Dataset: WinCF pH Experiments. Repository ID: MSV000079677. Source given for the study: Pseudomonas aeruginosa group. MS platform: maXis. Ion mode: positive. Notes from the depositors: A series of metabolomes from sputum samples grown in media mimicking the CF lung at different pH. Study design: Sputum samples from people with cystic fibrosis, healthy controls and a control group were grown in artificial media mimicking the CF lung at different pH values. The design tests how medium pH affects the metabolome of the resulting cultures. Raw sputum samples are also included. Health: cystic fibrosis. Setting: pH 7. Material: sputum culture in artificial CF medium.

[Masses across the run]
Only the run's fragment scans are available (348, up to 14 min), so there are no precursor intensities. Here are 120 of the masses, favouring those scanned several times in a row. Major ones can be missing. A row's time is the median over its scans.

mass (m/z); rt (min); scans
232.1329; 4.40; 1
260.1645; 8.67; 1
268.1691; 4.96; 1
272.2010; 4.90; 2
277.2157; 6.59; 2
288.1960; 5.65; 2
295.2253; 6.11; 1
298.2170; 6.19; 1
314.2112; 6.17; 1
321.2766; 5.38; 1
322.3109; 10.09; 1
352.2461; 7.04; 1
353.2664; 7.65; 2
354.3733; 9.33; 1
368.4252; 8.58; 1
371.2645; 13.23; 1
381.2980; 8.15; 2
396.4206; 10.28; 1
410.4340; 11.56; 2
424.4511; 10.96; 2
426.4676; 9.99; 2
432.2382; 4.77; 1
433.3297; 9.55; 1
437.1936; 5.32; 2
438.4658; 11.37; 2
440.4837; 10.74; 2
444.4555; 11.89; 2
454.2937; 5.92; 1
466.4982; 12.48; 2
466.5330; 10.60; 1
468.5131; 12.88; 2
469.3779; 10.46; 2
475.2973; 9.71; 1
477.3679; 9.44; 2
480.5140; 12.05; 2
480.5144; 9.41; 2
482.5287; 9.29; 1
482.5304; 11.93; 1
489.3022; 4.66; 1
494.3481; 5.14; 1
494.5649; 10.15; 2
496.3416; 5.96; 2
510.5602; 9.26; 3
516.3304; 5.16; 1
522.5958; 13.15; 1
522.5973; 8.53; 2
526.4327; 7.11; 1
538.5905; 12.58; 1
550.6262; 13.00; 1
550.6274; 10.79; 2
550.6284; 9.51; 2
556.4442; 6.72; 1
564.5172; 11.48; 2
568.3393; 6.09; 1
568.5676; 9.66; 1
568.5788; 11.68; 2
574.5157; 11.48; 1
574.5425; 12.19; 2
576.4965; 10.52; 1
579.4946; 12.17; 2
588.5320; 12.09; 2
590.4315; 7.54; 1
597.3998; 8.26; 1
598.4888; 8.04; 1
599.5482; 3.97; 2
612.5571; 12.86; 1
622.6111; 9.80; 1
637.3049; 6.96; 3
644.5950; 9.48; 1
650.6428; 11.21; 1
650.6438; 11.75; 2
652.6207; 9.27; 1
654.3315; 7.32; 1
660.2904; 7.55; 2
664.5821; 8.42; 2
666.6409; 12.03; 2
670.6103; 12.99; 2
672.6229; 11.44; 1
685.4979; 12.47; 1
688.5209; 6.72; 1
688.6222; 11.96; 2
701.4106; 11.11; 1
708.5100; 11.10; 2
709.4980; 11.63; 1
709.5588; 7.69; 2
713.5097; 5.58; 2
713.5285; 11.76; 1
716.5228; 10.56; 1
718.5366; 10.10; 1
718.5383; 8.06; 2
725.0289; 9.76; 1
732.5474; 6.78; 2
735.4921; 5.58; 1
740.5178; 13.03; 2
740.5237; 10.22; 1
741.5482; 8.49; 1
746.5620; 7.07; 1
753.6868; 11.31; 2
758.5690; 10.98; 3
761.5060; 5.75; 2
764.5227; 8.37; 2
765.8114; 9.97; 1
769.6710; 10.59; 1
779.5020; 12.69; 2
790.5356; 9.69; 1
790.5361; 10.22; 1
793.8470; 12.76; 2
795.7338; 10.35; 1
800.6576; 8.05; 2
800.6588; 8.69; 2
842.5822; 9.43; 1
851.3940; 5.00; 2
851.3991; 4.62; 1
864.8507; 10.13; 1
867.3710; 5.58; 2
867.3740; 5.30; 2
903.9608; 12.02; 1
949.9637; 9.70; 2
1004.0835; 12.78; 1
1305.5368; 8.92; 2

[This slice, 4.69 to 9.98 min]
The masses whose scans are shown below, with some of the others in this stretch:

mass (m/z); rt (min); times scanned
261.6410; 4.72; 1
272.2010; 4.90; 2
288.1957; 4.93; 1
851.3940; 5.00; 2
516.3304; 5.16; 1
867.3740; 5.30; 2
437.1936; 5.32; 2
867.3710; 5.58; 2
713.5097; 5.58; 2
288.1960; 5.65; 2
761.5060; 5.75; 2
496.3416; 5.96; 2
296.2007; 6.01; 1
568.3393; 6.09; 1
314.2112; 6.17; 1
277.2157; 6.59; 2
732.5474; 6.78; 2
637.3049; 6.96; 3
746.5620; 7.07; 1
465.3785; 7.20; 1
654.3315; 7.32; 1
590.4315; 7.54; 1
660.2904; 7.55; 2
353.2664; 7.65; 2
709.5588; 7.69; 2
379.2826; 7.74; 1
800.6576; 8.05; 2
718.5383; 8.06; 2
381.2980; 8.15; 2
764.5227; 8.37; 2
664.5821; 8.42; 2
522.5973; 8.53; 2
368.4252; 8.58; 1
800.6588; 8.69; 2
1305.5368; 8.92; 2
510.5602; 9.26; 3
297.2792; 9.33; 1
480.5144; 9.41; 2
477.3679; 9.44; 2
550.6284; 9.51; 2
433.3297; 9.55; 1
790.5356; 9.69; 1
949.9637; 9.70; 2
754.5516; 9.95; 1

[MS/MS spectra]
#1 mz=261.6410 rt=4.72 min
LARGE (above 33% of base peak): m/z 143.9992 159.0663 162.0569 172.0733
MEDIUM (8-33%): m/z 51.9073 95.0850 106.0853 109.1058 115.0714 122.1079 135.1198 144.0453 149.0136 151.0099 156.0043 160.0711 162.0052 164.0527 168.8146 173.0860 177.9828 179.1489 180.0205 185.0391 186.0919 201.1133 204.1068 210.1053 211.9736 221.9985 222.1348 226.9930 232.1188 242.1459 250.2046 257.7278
Unassigned.

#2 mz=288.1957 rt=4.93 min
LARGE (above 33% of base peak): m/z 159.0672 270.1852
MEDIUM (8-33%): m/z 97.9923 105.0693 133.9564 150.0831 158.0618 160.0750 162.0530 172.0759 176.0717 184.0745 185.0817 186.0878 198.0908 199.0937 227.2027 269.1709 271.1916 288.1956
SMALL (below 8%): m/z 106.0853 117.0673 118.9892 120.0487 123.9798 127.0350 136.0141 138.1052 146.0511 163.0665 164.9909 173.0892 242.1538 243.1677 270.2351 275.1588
Composition C18H26NO2+; not identified further. (p = 0.99). Class: Quinolines and derivatives.
Annotated peaks:
288.1956 precursor
271.1916 C18H25NO+•
270.1852 C18H24NO+
242.1538 C16H20NO+
172.0759 C11H10NO+
160.0750 C10H10NO+
159.0672 C10H9NO+•
106.0853 C4H12NO2+
105.0693 C8H9+

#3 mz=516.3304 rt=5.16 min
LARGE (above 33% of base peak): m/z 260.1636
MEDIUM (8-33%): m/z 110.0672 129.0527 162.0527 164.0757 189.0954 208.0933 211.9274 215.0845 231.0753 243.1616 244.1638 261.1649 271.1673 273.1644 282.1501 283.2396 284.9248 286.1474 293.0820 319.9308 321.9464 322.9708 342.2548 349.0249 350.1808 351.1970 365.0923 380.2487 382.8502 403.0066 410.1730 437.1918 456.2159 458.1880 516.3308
Ion C28H47NNaO6+, likely [M+Na]+ of C28H47NO6; structure open. (p = 0.72). Class: Steroids and steroid derivatives. Another ion of the same compound would help confirm this.
Annotated peaks:
516.3308 precursor
282.1501 C18H20NO2+
273.1644 C21H21+
260.1636 C16H22NO2+
215.0845 C17H11+
208.0933 C9H15NNaO3+
162.0527 C7H9NNaO2+
129.0527 C4H10NaO3+

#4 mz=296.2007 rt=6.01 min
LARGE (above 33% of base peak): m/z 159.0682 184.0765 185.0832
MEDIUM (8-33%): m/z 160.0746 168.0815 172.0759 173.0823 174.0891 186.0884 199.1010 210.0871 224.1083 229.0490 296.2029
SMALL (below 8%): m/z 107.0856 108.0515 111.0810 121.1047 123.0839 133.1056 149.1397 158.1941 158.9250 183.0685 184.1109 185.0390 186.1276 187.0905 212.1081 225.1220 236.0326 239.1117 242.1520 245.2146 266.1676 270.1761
Formula only (level 4): ion C20H26NO+; adduct uncertain.
Annotated peaks:
296.2029 precursor
212.1081 C14H14NO+
186.1276 C13H16N+
185.0832 C12H11NO+•
184.1109 C13H14N+
184.0765 C12H10NO+
172.0759 C11H10NO+
168.0815 C12H10N+
160.0746 C10H10NO+
159.0682 C10H9NO+•
111.0810 C7H11O+
107.0856 C8H11+

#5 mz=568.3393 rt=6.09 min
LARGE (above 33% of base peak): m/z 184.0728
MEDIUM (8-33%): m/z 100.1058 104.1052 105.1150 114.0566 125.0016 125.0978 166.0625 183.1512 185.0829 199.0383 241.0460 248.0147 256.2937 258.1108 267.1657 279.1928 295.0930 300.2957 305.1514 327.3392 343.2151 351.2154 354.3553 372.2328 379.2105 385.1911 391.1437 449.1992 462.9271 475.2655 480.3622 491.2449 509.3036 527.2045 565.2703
Composition C30H51NO7P+; not identified further. (p = 0.91). Class: Glycerophospholipids.
Annotated peaks:
509.3036 C28H46O6P+
480.3622 C28H51NO3P+
343.2151 C21H29NO3+•
295.0930 C11H20O7P+
241.0460 C7H14O7P+
199.0383 C12H7O3+
185.0829 C12H11NO+•
184.0728 C5H15NO4P+
166.0625 C5H13NO3P+

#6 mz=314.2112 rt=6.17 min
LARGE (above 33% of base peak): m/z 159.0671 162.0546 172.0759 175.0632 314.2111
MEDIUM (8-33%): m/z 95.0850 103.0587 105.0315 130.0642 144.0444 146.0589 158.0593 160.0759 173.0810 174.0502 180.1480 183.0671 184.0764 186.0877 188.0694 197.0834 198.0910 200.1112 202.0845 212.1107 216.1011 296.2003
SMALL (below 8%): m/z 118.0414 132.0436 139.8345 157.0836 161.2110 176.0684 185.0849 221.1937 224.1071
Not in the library, but it fragments like a known compound (CCCCCC=CCc1c(C)c(O)c2ccccc2[n+]1[O-]) offset by +28.0313 = +C2H4. Formula C20H27NO2, [M+H]+. The formula is firmer than the structure.
Annotated peaks:
314.2111 precursor
296.2003 C20H26NO+
216.1011 C13H14NO2+
198.0910 C13H12NO+
197.0834 C13H11NO+•
188.0694 C11H10NO2+
184.0764 C12H10NO+
183.0671 C12H9NO+•
175.0632 C10H9NO2+•
172.0759 C11H10NO+
162.0546 C9H8NO2+
160.0759 C10H10NO+
159.0671 C10H9NO+•
158.0593 C10H8NO+
146.0589 C9H8NO+
144.0444 C9H6NO+
132.0436 C8H6NO+
130.0642 C9H8N+

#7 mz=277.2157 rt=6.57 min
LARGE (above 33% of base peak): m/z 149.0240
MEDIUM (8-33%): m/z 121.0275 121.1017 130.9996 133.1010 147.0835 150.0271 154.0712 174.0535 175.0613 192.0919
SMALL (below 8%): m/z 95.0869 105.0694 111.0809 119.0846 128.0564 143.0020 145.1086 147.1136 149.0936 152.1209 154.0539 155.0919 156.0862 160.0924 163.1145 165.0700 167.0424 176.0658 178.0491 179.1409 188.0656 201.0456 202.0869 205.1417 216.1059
Best ion formula, uncertain: C18H29O2+. Some main peaks are unassigned, so the spectrum may be mixed.

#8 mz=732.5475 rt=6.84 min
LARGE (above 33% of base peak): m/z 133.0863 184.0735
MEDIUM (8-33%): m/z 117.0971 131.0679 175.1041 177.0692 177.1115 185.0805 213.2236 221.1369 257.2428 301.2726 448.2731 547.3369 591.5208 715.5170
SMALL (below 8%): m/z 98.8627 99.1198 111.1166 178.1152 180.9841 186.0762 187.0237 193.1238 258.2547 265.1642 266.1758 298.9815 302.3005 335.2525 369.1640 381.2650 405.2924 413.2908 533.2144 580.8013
Losses from the precursor: NH3 to 715.5170. Low-mass fragments fit 133.0863 C6H13O3+, 111.1166 C8H15+. Possible markers: 133.0863 (polyethylene glycol unit).

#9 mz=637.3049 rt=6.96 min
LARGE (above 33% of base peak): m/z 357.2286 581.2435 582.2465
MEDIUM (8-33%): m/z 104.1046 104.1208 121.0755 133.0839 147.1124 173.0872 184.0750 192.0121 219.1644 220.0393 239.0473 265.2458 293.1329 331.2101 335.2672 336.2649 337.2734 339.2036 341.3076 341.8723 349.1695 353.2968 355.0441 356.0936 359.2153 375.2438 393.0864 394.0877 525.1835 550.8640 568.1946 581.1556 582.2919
Losses from the precursor: C4H8 to 581.2435. Low-mass fragments fit 147.1124 C6H15N2O2+, 121.0755 C7H9N2+.

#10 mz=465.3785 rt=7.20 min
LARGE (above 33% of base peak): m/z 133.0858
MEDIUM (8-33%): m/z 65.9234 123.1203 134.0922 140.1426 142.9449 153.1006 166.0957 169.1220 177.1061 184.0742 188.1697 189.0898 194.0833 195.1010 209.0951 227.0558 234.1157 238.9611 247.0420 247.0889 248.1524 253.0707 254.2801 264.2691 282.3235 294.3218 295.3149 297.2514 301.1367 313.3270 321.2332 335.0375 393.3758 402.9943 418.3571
Best ion formula, uncertain: C25H53O7+. The call may need more than this one scan. Some main peaks are unassigned, so the spectrum may be mixed.

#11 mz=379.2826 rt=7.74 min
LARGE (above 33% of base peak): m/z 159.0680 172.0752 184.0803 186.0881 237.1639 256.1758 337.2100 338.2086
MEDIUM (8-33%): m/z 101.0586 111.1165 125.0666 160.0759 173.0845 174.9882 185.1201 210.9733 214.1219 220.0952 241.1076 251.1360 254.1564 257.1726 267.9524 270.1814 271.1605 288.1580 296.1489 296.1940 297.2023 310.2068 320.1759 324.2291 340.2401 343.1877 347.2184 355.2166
Low-mass fragments fit 111.1165 C8H15+.

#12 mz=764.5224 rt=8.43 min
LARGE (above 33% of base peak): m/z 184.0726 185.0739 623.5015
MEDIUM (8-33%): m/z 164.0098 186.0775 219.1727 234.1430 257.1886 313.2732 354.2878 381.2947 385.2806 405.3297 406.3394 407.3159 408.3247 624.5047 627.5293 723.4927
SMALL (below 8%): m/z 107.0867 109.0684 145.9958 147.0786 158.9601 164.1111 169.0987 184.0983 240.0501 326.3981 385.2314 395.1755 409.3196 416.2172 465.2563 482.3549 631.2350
Composition C43H75NO8P+; not identified further. (p = 0.93).
Annotated peaks:
723.4927 C41H72O8P+
623.5015 C41H67O4+
416.2172 C20H35NO6P+
407.3159 C25H43O4+
395.1755 C24H28O3P+
313.2732 C19H37O3+
257.1886 C18H25O+
219.1727 C15H23O+
184.0726 C5H15NO4P+
169.0987 C6H18O3P+
164.0098 C4H7NO4P+

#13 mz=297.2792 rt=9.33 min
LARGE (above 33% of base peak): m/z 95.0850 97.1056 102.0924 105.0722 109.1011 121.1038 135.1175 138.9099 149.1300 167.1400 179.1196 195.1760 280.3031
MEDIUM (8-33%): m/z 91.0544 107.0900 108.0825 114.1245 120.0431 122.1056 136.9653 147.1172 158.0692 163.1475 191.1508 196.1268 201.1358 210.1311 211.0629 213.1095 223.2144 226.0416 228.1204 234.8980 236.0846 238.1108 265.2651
Best ion formula, uncertain: C19H37O2+. Some main peaks are unassigned, so the spectrum may be mixed.

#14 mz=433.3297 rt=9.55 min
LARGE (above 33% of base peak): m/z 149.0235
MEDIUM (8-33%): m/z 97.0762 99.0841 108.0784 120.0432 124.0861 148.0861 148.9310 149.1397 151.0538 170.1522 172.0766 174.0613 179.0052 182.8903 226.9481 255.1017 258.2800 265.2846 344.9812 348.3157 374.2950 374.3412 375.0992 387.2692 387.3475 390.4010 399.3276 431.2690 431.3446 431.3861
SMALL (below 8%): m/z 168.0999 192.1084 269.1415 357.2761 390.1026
Low-mass fragments fit 149.1397 C5H17N4O+, 148.0861 C8H10N3+, 124.0861 C6H10N3+, 97.0762 C5H9N2+.

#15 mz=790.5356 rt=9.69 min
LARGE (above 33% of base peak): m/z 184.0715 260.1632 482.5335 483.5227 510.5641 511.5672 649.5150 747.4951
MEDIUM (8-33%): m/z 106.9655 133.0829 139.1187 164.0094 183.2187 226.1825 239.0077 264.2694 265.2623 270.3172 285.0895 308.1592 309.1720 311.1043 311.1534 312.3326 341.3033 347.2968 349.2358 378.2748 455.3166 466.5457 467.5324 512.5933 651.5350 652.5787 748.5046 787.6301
Composition C43H78NNaO8P+; not identified further. (p = 0.91). Class: Glycerophospholipids. Another ion of the same compound would help confirm this.
Annotated peaks:
748.5046 C41H74NaO8P+•
747.4951 C41H73NaO8P+
652.5787 C42H77NaO3+•
649.5150 C41H70NaO4+
455.3166 C29H43O4+
341.3033 C21H41O3+
308.1592 C11H28NNaO5P+
264.2694 C18H34N+
239.0077 C8H9NaO5P+

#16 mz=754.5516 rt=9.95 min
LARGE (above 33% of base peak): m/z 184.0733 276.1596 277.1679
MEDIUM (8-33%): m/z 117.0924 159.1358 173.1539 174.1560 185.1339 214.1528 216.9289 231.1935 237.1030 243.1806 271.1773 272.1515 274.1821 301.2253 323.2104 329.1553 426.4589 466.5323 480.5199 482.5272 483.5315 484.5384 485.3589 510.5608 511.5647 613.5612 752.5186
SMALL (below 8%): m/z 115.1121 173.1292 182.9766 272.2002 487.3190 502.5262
Low-mass fragments fit 173.1539 C10H21O2+, 115.1121 C7H15O+.

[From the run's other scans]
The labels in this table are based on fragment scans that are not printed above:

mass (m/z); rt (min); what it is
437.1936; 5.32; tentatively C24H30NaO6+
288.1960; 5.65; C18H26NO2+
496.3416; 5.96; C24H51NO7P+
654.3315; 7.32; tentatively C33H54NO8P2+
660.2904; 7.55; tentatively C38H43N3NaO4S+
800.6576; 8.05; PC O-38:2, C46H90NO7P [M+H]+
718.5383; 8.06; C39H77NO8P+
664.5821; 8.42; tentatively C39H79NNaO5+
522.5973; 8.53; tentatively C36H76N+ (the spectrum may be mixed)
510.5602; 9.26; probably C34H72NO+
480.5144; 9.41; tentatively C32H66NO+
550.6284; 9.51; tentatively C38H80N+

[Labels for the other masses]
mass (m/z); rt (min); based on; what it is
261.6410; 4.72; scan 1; not assigned
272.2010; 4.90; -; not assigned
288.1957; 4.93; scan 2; C18H26NO2+
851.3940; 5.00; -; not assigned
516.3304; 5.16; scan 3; probably C28H47NO6 [M+Na]+
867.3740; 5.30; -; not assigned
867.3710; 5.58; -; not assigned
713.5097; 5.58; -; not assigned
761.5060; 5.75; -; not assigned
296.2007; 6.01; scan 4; C20H26NO+
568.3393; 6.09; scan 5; C30H51NO7P+
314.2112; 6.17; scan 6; probably C20H27NO2 [M+H]+
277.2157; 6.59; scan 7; tentatively C18H29O2+ (the spectrum may be mixed)
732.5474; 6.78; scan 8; not assigned
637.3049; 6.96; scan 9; not assigned
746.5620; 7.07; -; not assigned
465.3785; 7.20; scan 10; tentatively C25H53O7+ (the spectrum may be mixed)
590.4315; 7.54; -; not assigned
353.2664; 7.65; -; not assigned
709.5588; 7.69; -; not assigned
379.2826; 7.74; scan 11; not assigned
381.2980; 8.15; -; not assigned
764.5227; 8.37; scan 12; C43H75NO8P+
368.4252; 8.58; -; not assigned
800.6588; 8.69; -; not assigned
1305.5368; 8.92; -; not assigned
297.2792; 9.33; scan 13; tentatively C19H37O2+ (the spectrum may be mixed)
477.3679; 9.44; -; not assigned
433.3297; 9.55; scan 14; not assigned
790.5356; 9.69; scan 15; probably C43H78NNaO8P+
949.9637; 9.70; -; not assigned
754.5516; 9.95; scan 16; not assigned